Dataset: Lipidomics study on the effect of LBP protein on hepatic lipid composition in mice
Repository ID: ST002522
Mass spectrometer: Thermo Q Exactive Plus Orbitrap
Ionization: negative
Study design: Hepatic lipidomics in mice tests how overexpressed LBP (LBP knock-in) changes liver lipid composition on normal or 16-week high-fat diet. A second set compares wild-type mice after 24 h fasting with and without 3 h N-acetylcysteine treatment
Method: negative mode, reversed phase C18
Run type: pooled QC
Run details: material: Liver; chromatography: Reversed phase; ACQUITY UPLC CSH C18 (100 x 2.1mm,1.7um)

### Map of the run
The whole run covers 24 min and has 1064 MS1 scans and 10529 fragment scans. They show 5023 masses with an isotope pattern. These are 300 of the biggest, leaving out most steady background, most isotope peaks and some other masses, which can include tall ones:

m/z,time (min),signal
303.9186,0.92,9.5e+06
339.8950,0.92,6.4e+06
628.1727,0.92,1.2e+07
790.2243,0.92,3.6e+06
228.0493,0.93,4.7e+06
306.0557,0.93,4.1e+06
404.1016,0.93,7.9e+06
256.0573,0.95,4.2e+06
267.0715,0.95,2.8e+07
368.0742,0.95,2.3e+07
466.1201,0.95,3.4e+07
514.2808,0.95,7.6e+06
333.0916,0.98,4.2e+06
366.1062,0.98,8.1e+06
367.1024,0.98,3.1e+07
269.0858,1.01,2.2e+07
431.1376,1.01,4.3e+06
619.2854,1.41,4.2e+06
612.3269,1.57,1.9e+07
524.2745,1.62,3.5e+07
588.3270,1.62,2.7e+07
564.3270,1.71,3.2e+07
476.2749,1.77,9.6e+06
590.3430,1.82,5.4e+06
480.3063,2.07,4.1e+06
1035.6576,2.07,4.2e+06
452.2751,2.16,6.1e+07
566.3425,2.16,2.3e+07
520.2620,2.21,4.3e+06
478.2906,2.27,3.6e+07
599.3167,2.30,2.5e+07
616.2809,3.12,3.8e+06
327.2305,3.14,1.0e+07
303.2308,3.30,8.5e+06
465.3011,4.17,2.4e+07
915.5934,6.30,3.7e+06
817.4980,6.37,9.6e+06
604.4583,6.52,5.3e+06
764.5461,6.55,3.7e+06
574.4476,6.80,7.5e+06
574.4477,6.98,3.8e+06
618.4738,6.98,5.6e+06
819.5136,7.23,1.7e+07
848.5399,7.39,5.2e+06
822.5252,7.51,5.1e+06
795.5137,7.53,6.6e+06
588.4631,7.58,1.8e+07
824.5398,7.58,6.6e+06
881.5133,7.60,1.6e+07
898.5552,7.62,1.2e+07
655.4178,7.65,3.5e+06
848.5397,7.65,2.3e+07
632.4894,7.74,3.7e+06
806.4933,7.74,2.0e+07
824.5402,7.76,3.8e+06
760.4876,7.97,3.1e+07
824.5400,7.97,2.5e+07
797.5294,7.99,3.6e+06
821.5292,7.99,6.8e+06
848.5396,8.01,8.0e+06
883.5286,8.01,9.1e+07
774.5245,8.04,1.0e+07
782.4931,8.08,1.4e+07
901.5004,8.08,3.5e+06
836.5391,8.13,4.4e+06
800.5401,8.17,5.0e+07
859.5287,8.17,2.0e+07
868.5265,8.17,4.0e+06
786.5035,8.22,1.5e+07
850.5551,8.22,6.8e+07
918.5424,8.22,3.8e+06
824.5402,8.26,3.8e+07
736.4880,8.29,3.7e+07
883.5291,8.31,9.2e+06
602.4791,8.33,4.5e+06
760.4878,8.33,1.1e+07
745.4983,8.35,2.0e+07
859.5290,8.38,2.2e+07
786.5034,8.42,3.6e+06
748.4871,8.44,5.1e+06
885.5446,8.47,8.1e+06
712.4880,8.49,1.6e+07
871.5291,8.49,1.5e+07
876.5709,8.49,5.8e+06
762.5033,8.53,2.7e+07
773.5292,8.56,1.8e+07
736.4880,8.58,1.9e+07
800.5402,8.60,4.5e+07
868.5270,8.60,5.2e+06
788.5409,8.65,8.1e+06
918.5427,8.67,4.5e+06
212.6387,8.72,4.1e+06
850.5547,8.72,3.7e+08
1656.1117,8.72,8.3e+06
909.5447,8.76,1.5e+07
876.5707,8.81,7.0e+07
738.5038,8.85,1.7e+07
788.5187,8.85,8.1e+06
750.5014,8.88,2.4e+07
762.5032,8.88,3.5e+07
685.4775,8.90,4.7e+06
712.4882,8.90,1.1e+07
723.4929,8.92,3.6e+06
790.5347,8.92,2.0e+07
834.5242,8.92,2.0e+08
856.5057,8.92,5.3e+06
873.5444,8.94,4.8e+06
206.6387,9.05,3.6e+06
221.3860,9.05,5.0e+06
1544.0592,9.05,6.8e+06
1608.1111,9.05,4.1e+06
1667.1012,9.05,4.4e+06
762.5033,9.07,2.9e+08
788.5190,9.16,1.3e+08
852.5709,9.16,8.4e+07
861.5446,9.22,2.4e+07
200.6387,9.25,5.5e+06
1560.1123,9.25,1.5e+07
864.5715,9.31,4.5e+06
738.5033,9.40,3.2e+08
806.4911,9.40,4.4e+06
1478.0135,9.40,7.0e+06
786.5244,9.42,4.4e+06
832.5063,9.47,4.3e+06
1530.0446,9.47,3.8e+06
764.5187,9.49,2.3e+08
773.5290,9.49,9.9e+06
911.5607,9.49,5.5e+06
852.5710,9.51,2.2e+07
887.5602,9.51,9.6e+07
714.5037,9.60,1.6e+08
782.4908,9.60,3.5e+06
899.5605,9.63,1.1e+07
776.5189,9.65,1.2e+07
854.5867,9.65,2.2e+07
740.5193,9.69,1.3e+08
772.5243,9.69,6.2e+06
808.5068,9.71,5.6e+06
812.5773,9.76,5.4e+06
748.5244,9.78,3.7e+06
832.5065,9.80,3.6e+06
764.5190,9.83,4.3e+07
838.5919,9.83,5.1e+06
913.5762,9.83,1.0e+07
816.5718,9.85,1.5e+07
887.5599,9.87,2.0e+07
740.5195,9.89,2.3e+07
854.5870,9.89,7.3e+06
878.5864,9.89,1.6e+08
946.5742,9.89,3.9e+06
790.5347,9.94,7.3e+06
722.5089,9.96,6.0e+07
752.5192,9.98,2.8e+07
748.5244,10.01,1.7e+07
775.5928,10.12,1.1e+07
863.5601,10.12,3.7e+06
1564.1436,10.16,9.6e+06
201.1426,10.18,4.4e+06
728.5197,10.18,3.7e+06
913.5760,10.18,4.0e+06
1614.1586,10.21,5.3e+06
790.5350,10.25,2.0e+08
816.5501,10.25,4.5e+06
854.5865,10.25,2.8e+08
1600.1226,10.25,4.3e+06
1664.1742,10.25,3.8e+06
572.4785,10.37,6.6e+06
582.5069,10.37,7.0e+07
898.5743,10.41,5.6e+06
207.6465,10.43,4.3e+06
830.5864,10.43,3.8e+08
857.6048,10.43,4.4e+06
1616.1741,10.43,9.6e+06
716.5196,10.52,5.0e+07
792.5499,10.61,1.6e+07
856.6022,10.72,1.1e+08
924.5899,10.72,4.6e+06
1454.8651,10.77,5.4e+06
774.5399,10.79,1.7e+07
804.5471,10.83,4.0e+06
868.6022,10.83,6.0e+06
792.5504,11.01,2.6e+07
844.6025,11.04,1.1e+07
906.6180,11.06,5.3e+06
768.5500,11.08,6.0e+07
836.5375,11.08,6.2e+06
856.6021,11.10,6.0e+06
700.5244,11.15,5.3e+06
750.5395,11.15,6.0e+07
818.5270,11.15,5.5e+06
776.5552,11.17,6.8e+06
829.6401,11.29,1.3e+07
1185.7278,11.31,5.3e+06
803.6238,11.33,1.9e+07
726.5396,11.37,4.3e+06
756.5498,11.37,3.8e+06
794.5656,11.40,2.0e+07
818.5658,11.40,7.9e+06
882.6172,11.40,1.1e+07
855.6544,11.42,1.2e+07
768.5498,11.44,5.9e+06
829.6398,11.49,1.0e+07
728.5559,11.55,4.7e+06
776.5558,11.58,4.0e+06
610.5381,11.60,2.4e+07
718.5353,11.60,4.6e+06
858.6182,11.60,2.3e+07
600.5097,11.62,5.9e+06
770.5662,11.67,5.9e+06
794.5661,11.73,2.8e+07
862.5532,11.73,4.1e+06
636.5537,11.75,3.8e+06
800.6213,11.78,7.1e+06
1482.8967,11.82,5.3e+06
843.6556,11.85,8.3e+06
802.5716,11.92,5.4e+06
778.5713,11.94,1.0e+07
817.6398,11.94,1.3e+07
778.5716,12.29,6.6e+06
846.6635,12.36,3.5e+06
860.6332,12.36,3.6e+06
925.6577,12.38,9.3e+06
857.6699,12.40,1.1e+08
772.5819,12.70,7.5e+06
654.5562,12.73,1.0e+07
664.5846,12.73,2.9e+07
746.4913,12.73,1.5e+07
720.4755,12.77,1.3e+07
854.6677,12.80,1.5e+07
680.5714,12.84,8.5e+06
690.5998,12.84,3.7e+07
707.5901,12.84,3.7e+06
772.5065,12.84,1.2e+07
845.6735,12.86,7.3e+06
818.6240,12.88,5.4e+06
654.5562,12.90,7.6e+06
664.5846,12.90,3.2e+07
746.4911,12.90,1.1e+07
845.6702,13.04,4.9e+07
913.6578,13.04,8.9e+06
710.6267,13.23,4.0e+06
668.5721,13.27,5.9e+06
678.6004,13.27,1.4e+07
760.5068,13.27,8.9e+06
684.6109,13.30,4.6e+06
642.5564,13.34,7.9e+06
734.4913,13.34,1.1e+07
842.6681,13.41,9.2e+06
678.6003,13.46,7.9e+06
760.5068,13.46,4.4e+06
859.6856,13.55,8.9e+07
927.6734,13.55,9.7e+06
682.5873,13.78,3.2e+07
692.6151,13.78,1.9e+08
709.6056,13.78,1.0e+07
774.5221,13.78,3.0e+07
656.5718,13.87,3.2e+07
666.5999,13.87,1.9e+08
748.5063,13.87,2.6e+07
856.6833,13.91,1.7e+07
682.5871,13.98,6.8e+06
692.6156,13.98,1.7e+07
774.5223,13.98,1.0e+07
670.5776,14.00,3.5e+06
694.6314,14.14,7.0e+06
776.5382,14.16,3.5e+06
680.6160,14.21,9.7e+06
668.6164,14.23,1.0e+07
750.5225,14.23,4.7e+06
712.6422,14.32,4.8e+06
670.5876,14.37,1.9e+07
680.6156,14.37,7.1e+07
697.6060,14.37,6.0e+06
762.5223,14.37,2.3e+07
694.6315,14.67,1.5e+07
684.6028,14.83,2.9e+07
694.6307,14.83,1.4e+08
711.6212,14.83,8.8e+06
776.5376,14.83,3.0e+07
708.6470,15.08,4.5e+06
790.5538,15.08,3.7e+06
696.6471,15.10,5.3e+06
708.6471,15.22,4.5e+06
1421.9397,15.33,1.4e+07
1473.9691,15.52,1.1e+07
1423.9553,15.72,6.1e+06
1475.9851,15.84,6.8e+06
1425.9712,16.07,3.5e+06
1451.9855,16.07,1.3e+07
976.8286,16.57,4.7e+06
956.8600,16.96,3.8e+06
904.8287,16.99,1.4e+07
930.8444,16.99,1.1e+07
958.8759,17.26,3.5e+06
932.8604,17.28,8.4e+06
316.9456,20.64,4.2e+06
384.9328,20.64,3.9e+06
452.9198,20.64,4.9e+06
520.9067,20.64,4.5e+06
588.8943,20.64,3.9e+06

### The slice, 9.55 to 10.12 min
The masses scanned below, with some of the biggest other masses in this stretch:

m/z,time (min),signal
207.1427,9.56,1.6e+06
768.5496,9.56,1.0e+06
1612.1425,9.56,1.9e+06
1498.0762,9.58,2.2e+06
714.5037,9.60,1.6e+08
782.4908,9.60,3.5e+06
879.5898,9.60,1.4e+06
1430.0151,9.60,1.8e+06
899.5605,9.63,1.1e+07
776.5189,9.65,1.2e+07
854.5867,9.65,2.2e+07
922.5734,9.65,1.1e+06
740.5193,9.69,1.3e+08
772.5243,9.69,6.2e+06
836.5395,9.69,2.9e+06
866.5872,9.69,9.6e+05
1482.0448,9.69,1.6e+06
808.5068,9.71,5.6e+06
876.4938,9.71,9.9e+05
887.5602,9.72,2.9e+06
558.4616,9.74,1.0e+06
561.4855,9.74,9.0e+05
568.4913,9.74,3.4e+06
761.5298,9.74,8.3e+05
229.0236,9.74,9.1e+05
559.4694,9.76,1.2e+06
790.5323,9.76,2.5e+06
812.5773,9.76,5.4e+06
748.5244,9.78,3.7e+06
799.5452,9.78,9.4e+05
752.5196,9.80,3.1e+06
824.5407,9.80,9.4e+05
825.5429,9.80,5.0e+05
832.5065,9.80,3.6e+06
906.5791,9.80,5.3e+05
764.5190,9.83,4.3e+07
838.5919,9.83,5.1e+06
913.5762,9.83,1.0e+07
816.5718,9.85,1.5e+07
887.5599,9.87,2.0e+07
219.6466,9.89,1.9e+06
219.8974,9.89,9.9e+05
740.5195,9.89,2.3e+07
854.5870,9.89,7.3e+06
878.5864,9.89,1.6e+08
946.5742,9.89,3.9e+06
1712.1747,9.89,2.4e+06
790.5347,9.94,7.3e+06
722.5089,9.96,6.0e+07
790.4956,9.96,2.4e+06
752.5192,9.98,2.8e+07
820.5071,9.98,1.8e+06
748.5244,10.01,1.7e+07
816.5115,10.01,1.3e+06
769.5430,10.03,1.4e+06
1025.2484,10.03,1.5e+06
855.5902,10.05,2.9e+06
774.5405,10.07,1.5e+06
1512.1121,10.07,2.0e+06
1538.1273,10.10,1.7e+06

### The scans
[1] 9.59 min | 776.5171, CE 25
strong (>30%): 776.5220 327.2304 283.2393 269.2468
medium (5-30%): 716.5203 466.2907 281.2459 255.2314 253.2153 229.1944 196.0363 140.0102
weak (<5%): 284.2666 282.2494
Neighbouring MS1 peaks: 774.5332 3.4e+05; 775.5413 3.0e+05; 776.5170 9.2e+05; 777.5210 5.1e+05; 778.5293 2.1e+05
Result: Lipid: PE 17:0_22:6 (C44H76NO8P, [M-H]-).
Peak formulas, by exact mass: 776.5220 C44H75NO8P- (precursor) | 466.2907 C22H45NO7P- | 327.2304 C22H31O2- | 281.2459 C18H33O2- | 269.2468 C17H33O2- | 255.2314 C16H31O2- | 253.2153 C16H29O2- | 229.1944 C17H25- | 196.0363 C5H11NO5P- | 140.0102 C2H7NO4P-

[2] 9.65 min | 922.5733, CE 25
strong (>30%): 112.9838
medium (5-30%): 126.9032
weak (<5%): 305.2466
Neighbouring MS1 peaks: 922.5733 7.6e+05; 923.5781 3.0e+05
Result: The ion is C48H86NNaO12P-. Another ion of the same compound would help confirm this.
Peak formulas, by exact mass: 112.9838 C2H2NaO4-

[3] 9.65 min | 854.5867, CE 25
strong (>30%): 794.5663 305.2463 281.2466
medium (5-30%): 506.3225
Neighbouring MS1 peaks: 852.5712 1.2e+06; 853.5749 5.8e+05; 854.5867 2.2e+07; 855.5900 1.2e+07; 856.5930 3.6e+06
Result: Level 3: PC 18:1_20:3 | C46H84NO8P | [M+HCOO]-.
Peak formulas, by exact mass: 794.5663 C45H81NO8P- (loss of C2H4O2) | 506.3225 C25H49NO7P- | 305.2463 C20H33O2- | 281.2466 C18H33O2-

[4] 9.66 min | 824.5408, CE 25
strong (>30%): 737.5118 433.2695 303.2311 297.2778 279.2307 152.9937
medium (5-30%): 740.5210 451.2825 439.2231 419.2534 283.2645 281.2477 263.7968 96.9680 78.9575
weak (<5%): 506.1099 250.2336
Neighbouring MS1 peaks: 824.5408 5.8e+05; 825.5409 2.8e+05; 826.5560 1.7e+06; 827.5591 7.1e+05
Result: C45H79NO10P-; most likely C45H80NO10P as [M-H]-. No structure assigned. Class: Glycerophospholipids.
Peak formulas, by exact mass: 451.2825 C29H39O4- | 439.2231 C23H36O6P- | 433.2695 C22H42O6P- | 419.2534 C21H40O6P- | 303.2311 C20H31O2- | 297.2778 C19H37O2- | 279.2307 C18H31O2- | 152.9937 C3H6O5P- | 96.9680 H2O4P- | 78.9575 O3P-

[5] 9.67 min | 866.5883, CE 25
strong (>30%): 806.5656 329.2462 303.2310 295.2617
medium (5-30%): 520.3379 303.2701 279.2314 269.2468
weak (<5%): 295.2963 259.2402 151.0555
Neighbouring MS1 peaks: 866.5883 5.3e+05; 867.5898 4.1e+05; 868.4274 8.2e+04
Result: phosphatidylcholine; PC 19:1_20:4; C47H84NO8P; [M+HCOO]-.
Peak formulas, by exact mass: 806.5656 C46H81NO8P- (loss of C2H4O2) | 520.3379 C26H51NO7P- | 329.2462 C22H33O2- | 303.2310 C20H31O2- | 295.2617 C19H35O2- | 279.2314 C18H31O2- | 269.2468 C17H33O2- | 259.2402 C19H31-

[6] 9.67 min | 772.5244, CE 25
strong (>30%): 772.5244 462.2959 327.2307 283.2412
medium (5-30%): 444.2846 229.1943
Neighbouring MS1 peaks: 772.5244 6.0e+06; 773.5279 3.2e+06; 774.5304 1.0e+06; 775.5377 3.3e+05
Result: C45H75NO7P-; most likely C45H76NO7P as [M-H]-. No structure assigned. Class: Glycerophospholipids.
Peak formulas, by exact mass: 772.5244 C45H75NO7P- (precursor) | 462.2959 C23H45NO6P- | 444.2846 C23H43NO5P- | 327.2307 C22H31O2- | 283.2412 C21H31- | 229.1943 C17H25-

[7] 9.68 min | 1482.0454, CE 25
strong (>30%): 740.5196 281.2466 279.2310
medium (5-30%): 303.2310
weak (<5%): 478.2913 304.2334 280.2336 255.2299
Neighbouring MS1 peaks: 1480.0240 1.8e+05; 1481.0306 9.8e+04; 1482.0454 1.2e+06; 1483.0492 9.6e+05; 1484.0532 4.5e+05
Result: The ion is C82H151N2O16P2-. Class: Glycerophospholipids. Another ion of the same compound would help confirm this.
Peak formulas, by exact mass: 303.2310 C20H31O2- | 281.2466 C18H33O2- | 279.2310 C18H31O2-

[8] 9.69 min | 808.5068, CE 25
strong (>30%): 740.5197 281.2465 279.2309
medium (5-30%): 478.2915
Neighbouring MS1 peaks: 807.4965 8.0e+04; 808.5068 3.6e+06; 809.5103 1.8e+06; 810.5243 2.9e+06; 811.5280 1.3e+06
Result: The ion is C42H76NNaO10P-. Another ion of the same compound would help confirm this.
Peak formulas, by exact mass: 740.5197 C41H75NO8P- (loss of CHNaO2) | 478.2915 C23H45NO7P- | 281.2465 C18H33O2- | 279.2309 C18H31O2-

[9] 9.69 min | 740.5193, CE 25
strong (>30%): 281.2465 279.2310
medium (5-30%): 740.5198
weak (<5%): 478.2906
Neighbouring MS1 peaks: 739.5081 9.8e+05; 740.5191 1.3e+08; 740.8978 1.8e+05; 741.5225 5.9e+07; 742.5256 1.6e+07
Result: Level 3: PE 18:1_18:2 | C41H76NO8P | [M-H]-. Chain lengths come from the fragments; sn-positions and double-bond positions are open.
Peak formulas, by exact mass: 740.5198 C41H75NO8P- (precursor) | 478.2906 C23H45NO7P- | 281.2465 C18H33O2- | 279.2310 C18H31O2-

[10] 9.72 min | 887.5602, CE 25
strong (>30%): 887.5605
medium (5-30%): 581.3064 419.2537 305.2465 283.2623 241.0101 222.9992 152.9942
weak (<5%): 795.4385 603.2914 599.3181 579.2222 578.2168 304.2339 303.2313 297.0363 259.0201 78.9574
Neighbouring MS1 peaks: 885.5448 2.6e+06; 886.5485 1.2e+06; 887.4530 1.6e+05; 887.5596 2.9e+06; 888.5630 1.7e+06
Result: Level 3: PI 18:0_20:3 | C47H85O13P | [M-H]-. Double-bond positions are not determined.
Peak formulas, by exact mass: 887.5605 C47H84O13P- (precursor) | 581.3064 C27H50O11P- | 419.2537 C21H40O6P- | 305.2465 C20H33O2- | 303.2313 C20H31O2- | 297.0363 C9H14O9P- | 283.2623 C18H35O2- | 259.0201 C6H12O9P- | 241.0101 C6H10O8P- | 222.9992 C6H8O7P- | 152.9942 C3H6O5P-

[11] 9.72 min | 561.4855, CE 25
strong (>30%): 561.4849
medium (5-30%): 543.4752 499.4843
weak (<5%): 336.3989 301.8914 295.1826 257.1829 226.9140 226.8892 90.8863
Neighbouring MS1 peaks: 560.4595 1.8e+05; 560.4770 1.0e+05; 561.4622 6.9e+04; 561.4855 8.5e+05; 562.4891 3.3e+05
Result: The ion is C36H65O4-. Class: Fatty Acyls.
Peak formulas, by exact mass: 561.4849 C36H65O4- (precursor) | 543.4752 C36H63O3- (loss of H2O) | 499.4843 C35H63O- (loss of CH2O3)
Candidates for C36H66O4 [M-H]-, with the chance of each: CCCCCCCCC1C(CCCCCC)C=CC(CCCCCCCC(=O)O)C1CCCCCCCC(=O)O (0.09) | CCCCCCCCC1C(CCCCCCCC(=O)O)C=CC(CCCCCC)C1CCCCCCCC(=O)O (0.03) | other (0.88)

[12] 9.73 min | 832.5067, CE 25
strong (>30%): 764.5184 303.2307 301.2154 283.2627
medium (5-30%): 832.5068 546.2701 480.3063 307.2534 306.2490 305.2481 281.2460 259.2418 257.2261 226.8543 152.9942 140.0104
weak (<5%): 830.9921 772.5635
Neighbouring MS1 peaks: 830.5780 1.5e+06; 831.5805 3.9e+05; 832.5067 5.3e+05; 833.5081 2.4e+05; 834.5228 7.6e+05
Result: Lipid PE 38:5 (C43H76NO8P, [M-H+HCOONa]-); chains and positions are not fixed. Another ion of the same compound would help confirm this.
Peak formulas, by exact mass: 832.5068 C44H76NNaO10P- (precursor) | 764.5184 C43H75NO8P- (loss of CHNaO2) | 303.2307 C20H31O2- | 301.2154 C20H29O2- | 283.2627 C18H35O2- | 281.2460 C18H33O2- | 259.2418 C19H31- | 257.2261 C19H29-

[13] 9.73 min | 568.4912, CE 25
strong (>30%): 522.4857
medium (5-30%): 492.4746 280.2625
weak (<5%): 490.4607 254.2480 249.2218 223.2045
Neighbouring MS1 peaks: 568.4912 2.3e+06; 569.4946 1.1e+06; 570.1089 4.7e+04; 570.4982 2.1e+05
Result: The ion is C34H66NO5-.
Peak formulas, by exact mass: 522.4857 C33H64NO3- (loss of CH2O2) | 492.4746 C32H62NO2- (loss of C2H4O3) | 280.2625 C18H34NO-

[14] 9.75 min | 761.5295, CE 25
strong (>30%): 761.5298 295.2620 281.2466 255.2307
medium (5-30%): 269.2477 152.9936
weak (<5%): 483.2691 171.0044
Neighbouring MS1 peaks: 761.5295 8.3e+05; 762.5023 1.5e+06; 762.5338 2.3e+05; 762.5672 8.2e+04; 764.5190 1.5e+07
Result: Lipid: PG 35:1 (C41H79O10P, [M-H]-).
Peak formulas, by exact mass: 761.5298 C41H78O10P- (precursor) | 295.2620 C19H35O2- | 281.2466 C18H33O2- | 255.2307 C16H31O2- | 171.0044 C3H8O6P-

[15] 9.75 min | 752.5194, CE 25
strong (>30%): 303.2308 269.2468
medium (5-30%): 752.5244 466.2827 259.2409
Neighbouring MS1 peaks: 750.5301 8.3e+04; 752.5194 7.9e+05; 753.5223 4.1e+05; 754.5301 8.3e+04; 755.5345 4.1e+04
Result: phosphatidylethanolamine; PE 17:0_20:4; C42H76NO8P; [M-H]-.
Peak formulas, by exact mass: 752.5244 C42H75NO8P- (precursor) | 303.2308 C20H31O2- | 269.2468 C17H33O2- | 259.2409 C19H31-

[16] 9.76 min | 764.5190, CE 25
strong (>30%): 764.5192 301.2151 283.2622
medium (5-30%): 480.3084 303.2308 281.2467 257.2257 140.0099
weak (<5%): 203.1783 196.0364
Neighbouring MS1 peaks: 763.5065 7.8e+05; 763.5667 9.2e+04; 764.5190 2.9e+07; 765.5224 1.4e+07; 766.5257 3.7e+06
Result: Elutes with scan 12, and together they fit one molecule, C43H76NO8P, as [M-H+HCOONa]- there and [M-H]- here. [M-H]- of PE 18:0_20:5, C43H76NO8P (rule-based lipid annotation).
Peak formulas, by exact mass: 764.5192 C43H75NO8P- (precursor) | 303.2308 C20H31O2- | 301.2151 C20H29O2- | 283.2622 C18H35O2- | 281.2467 C18H33O2- | 257.2257 C19H29- | 196.0364 C5H11NO5P- | 140.0099 C2H7NO4P-

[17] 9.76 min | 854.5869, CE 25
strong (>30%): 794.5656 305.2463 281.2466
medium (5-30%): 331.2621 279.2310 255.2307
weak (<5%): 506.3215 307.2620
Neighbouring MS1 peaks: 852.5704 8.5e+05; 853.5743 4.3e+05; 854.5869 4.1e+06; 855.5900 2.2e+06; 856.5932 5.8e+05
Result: [M+HCOO]- of PC 18:1_20:3, C46H84NO8P (rule-based lipid annotation).
Peak formulas, by exact mass: 794.5656 C45H81NO8P- (loss of C2H4O2) | 506.3215 C25H49NO7P- | 331.2621 C22H35O2- | 305.2463 C20H33O2- | 281.2466 C18H33O2- | 279.2310 C18H31O2- | 255.2307 C16H31O2-

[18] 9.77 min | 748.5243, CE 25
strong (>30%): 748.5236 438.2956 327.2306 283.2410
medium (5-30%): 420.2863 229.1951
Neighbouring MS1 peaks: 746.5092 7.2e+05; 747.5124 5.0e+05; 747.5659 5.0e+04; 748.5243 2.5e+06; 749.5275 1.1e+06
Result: C43H75NO7P-; most likely C43H76NO7P as [M-H]-. No structure assigned. Class: Glycerophospholipids.
Peak formulas, by exact mass: 748.5236 C43H75NO7P- (precursor) | 438.2956 C21H45NO6P- | 420.2863 C21H43NO5P- | 327.2306 C22H31O2- | 283.2410 C21H31- | 229.1951 C17H25-

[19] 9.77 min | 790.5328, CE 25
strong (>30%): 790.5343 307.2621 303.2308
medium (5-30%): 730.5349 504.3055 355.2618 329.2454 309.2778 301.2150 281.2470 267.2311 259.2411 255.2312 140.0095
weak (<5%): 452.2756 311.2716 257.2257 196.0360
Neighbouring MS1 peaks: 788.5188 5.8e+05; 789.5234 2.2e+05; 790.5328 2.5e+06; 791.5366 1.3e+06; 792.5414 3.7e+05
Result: Level 3: PE 40:6 | C45H78NO8P | [M-H]-. Only the total of carbons and double bonds is known.
Peak formulas, by exact mass: 790.5343 C45H77NO8P- (precursor) | 504.3055 C25H47NO7P- | 355.2618 C24H35O2- | 329.2454 C22H33O2- | 309.2778 C20H37O2- | 307.2621 C20H35O2- | 303.2308 C20H31O2- | 301.2150 C20H29O2- | 281.2470 C18H33O2- | 267.2311 C17H31O2- | 259.2411 C19H31- | 255.2312 C16H31O2- | 196.0360 C5H11NO5P-

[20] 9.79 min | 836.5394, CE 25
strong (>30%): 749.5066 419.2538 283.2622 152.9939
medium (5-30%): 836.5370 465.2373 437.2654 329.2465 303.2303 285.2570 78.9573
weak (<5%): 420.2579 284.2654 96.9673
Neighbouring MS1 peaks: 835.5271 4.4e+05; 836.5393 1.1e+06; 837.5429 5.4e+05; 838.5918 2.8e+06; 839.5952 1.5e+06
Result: Level 3: PS 18:0_22:5 | C46H80NO10P | [M-H]-.
Peak formulas, by exact mass: 836.5370 C46H79NO10P- (precursor) | 749.5066 C43H74O8P- (loss of C3H5NO2) | 465.2373 C25H38O6P- | 437.2654 C28H37O4- | 419.2538 C21H40O6P- | 329.2465 C22H33O2- | 303.2303 C20H31O2- | 285.2570 C21H33- | 283.2622 C18H35O2- | 152.9939 C3H6O5P-

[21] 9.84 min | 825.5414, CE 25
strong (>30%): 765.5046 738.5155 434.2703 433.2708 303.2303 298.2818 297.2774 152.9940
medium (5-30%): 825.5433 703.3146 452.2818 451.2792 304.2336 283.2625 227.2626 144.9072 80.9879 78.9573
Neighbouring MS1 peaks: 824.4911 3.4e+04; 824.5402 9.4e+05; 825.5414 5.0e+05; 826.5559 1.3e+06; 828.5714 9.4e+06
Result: The ion is C45H79NO10P-. Class: Glycerophospholipids. The selected precursor is its M+1 isotope peak.

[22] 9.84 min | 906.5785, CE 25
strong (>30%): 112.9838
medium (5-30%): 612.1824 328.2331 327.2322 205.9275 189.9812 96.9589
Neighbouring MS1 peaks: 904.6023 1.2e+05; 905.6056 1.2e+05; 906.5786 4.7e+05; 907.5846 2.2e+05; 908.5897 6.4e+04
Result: Ion formula probably C48H86NNaO11P-. Another ion of the same compound would help confirm this.
Peak formulas, by exact mass: 112.9838 C2H2NaO4-

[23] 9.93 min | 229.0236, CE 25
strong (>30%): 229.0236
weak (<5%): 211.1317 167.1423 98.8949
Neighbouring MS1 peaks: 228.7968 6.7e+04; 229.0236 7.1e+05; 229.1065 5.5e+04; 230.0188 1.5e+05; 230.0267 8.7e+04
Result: Reads as inorganic or metal-containing ion. This scan alone may not settle the call.

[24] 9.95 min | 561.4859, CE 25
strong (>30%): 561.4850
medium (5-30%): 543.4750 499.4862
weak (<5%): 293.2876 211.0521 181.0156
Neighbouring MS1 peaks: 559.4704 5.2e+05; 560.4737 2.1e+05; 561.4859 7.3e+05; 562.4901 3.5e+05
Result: Ion formula probably C36H65O4-. Class: Fatty Acyls.
Peak formulas, by exact mass: 561.4850 C36H65O4- (precursor) | 543.4750 C36H63O3- (loss of H2O)
Candidates for C36H66O4 [M-H]-, with the chance of each: CCCCCCCCC1C(CCCCCC)C=CC(CCCCCCCC(=O)O)C1CCCCCCCC(=O)O (0.13) | CCCCCCCCC1C(CCCCCCCC(=O)O)C=CC(CCCCCC)C1CCCCCCCC(=O)O (0.03) | CCCCCCCC1C(CCCCC)C=CC(CCCCCCCCC(=O)O)C1CCCCCCCCC(=O)O (0.03) | other (0.81)

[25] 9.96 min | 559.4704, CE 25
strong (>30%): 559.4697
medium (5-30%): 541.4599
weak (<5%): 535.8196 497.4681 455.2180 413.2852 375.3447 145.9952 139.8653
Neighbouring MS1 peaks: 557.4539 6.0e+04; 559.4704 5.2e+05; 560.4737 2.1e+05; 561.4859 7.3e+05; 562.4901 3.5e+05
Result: The ion is C36H63O4-.
Peak formulas, by exact mass: 559.4697 C36H63O4- (precursor) | 541.4599 C36H61O3- (loss of H2O) | 497.4681 C35H61O- (loss of CH2O3) | 375.3447 C22H47O4-

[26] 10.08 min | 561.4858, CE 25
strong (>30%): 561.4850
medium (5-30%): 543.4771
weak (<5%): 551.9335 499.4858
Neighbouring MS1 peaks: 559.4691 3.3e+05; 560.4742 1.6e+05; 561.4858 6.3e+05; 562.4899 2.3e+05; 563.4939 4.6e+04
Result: Ion formula probably C36H65O4-. This scan alone may not settle the call.

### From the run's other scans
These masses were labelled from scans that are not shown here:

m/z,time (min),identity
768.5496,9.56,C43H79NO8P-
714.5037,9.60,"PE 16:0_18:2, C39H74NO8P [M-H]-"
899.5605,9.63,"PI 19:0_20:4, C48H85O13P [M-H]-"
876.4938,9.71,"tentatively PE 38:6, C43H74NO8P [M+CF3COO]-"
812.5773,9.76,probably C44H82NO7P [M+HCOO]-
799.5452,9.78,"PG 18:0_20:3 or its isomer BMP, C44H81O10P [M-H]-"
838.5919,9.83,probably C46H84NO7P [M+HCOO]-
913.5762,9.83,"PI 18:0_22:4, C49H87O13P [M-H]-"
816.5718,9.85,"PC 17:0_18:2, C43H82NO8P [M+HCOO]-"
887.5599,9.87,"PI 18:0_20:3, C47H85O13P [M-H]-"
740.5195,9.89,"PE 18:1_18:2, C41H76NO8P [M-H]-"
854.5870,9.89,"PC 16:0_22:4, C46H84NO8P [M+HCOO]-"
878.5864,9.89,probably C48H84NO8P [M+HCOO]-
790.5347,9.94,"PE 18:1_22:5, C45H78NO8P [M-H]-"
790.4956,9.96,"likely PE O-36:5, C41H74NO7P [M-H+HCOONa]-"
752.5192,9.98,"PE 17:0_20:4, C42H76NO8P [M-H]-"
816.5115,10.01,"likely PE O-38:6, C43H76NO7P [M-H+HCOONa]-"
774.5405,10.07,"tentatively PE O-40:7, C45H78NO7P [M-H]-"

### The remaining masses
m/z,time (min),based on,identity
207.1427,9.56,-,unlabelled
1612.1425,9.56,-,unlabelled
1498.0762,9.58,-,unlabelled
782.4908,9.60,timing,probably [M-H+HCOONa]- of the molecule that gives 714.5037 (PE 16:0_18:2)
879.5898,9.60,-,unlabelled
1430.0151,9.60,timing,probably [2M-H]- of the molecule that gives 714.5037 (PE 16:0_18:2)
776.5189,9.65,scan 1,"PE 17:0_22:6, C44H76NO8P [M-H]-"
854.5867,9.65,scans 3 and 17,"PC 18:1_20:3, C46H84NO8P [M+HCOO]-"
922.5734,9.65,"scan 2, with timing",probably [M+HCOO+HCOONa]- of the molecule that gives 854.5867 (PC 18:1_20:3)
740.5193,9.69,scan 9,"PE 18:1_18:2, C41H76NO8P [M-H]-"
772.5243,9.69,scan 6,probably C45H76NO7P [M-H]-
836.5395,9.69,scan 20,"PS 18:0_22:5, C46H80NO10P [M-H]-"
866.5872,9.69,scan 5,"PC 19:1_20:4, C47H84NO8P [M+HCOO]-"
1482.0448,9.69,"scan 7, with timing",probably [2M-H]- of the molecule that gives 740.5193 (PE 18:1_18:2)
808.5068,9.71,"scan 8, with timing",probably [M-H+HCOONa]- of the molecule that gives 740.5193 (PE 18:1_18:2)
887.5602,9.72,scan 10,"PI 18:0_20:3, C47H85O13P [M-H]-"
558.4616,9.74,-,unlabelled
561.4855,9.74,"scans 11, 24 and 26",C36H65O4-
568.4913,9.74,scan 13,C34H66NO5-
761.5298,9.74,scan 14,"PG 35:1 or its isomer BMP, C41H79O10P [M-H]-"
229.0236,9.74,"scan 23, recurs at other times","probably an inorganic or metal-containing ion (perhaps background, or a peak's tail)"
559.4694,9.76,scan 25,C36H63O4-
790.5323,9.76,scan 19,"PE 40:6, C45H78NO8P [M-H]-"
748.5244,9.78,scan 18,probably C43H76NO7P [M-H]-
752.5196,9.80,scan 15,"PE 17:0_20:4, C42H76NO8P [M-H]-"
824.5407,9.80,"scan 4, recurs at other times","probably C45H80NO10P [M-H]- (perhaps background, or a peak's tail)"
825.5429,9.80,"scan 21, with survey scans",probably an isotope peak of 824.5407
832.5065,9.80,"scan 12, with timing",probably [M-H+HCOONa]- of the molecule that gives 764.5190 (PE 18:0_20:5)
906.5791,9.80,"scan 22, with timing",probably [M+HCOO+HCOONa]- of the molecule that gives 838.5919 (C46H84NO7P)
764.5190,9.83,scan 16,"PE 18:0_20:5, C43H76NO8P [M-H]-"
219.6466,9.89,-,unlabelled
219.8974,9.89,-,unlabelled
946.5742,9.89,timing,probably [M+HCOO+HCOONa]- of the molecule that gives 878.5864 (C48H84NO8P)
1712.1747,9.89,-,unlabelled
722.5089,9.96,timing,probably [M-H]- of the molecule that gives 790.4956 (likely PE O-36:5)
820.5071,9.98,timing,probably [M-H+HCOONa]- of the molecule that gives 752.5192 (PE 17:0_20:4)
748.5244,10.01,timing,probably [M-H]- of the molecule that gives 816.5115 (likely PE O-38:6)
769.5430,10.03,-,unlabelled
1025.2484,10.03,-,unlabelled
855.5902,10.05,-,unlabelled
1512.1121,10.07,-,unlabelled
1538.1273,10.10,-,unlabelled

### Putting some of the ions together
- At 9.60 min, 3 masses probably come from one molecule, PE 16:0_18:2 (C39H74NO8P): 714.5037 [M-H]-, 782.4908 [M-H+HCOONa]- and 1430.0151 [2M-H]-.
- At 9.65 min, 2 masses probably come from one molecule, PC 18:1_20:3 (C46H84NO8P): 854.5867 [M+HCOO]- and 922.5734 [M+HCOO+HCOONa]-.
- At 9.69 min, 3 masses probably come from one molecule, PE 18:1_18:2 (C41H76NO8P): 740.5193 [M-H]-, 808.5068 [M-H+HCOONa]- and 1482.0448 [2M-H]-.
- At 9.83 min, 2 masses probably come from one molecule, PE 18:0_20:5 (C43H76NO8P): 764.5190 [M-H]- and 832.5065 [M-H+HCOONa]-.
- At 9.83 min, 2 masses probably come from one molecule, C46H84NO7P: 838.5919 [M+HCOO]- and 906.5791 [M+HCOO+HCOONa]-.
- At 9.89 min, 2 masses probably come from one molecule, C48H84NO8P: 878.5864 [M+HCOO]- and 946.5742 [M+HCOO+HCOONa]-.
- At 9.96 min, 2 masses probably come from one molecule, likely PE O-36:5 (C41H74NO7P): 790.4956 [M-H+HCOONa]- and 722.5089 [M-H]-.
- At 9.98 min, 2 masses probably come from one molecule, PE 17:0_20:4 (C42H76NO8P): 752.5192 [M-H]- and 820.5071 [M-H+HCOONa]-.
- At 10.01 min, 2 masses probably come from one molecule, likely PE O-38:6 (C43H76NO7P): 816.5115 [M-H+HCOONa]- and 748.5244 [M-H]-.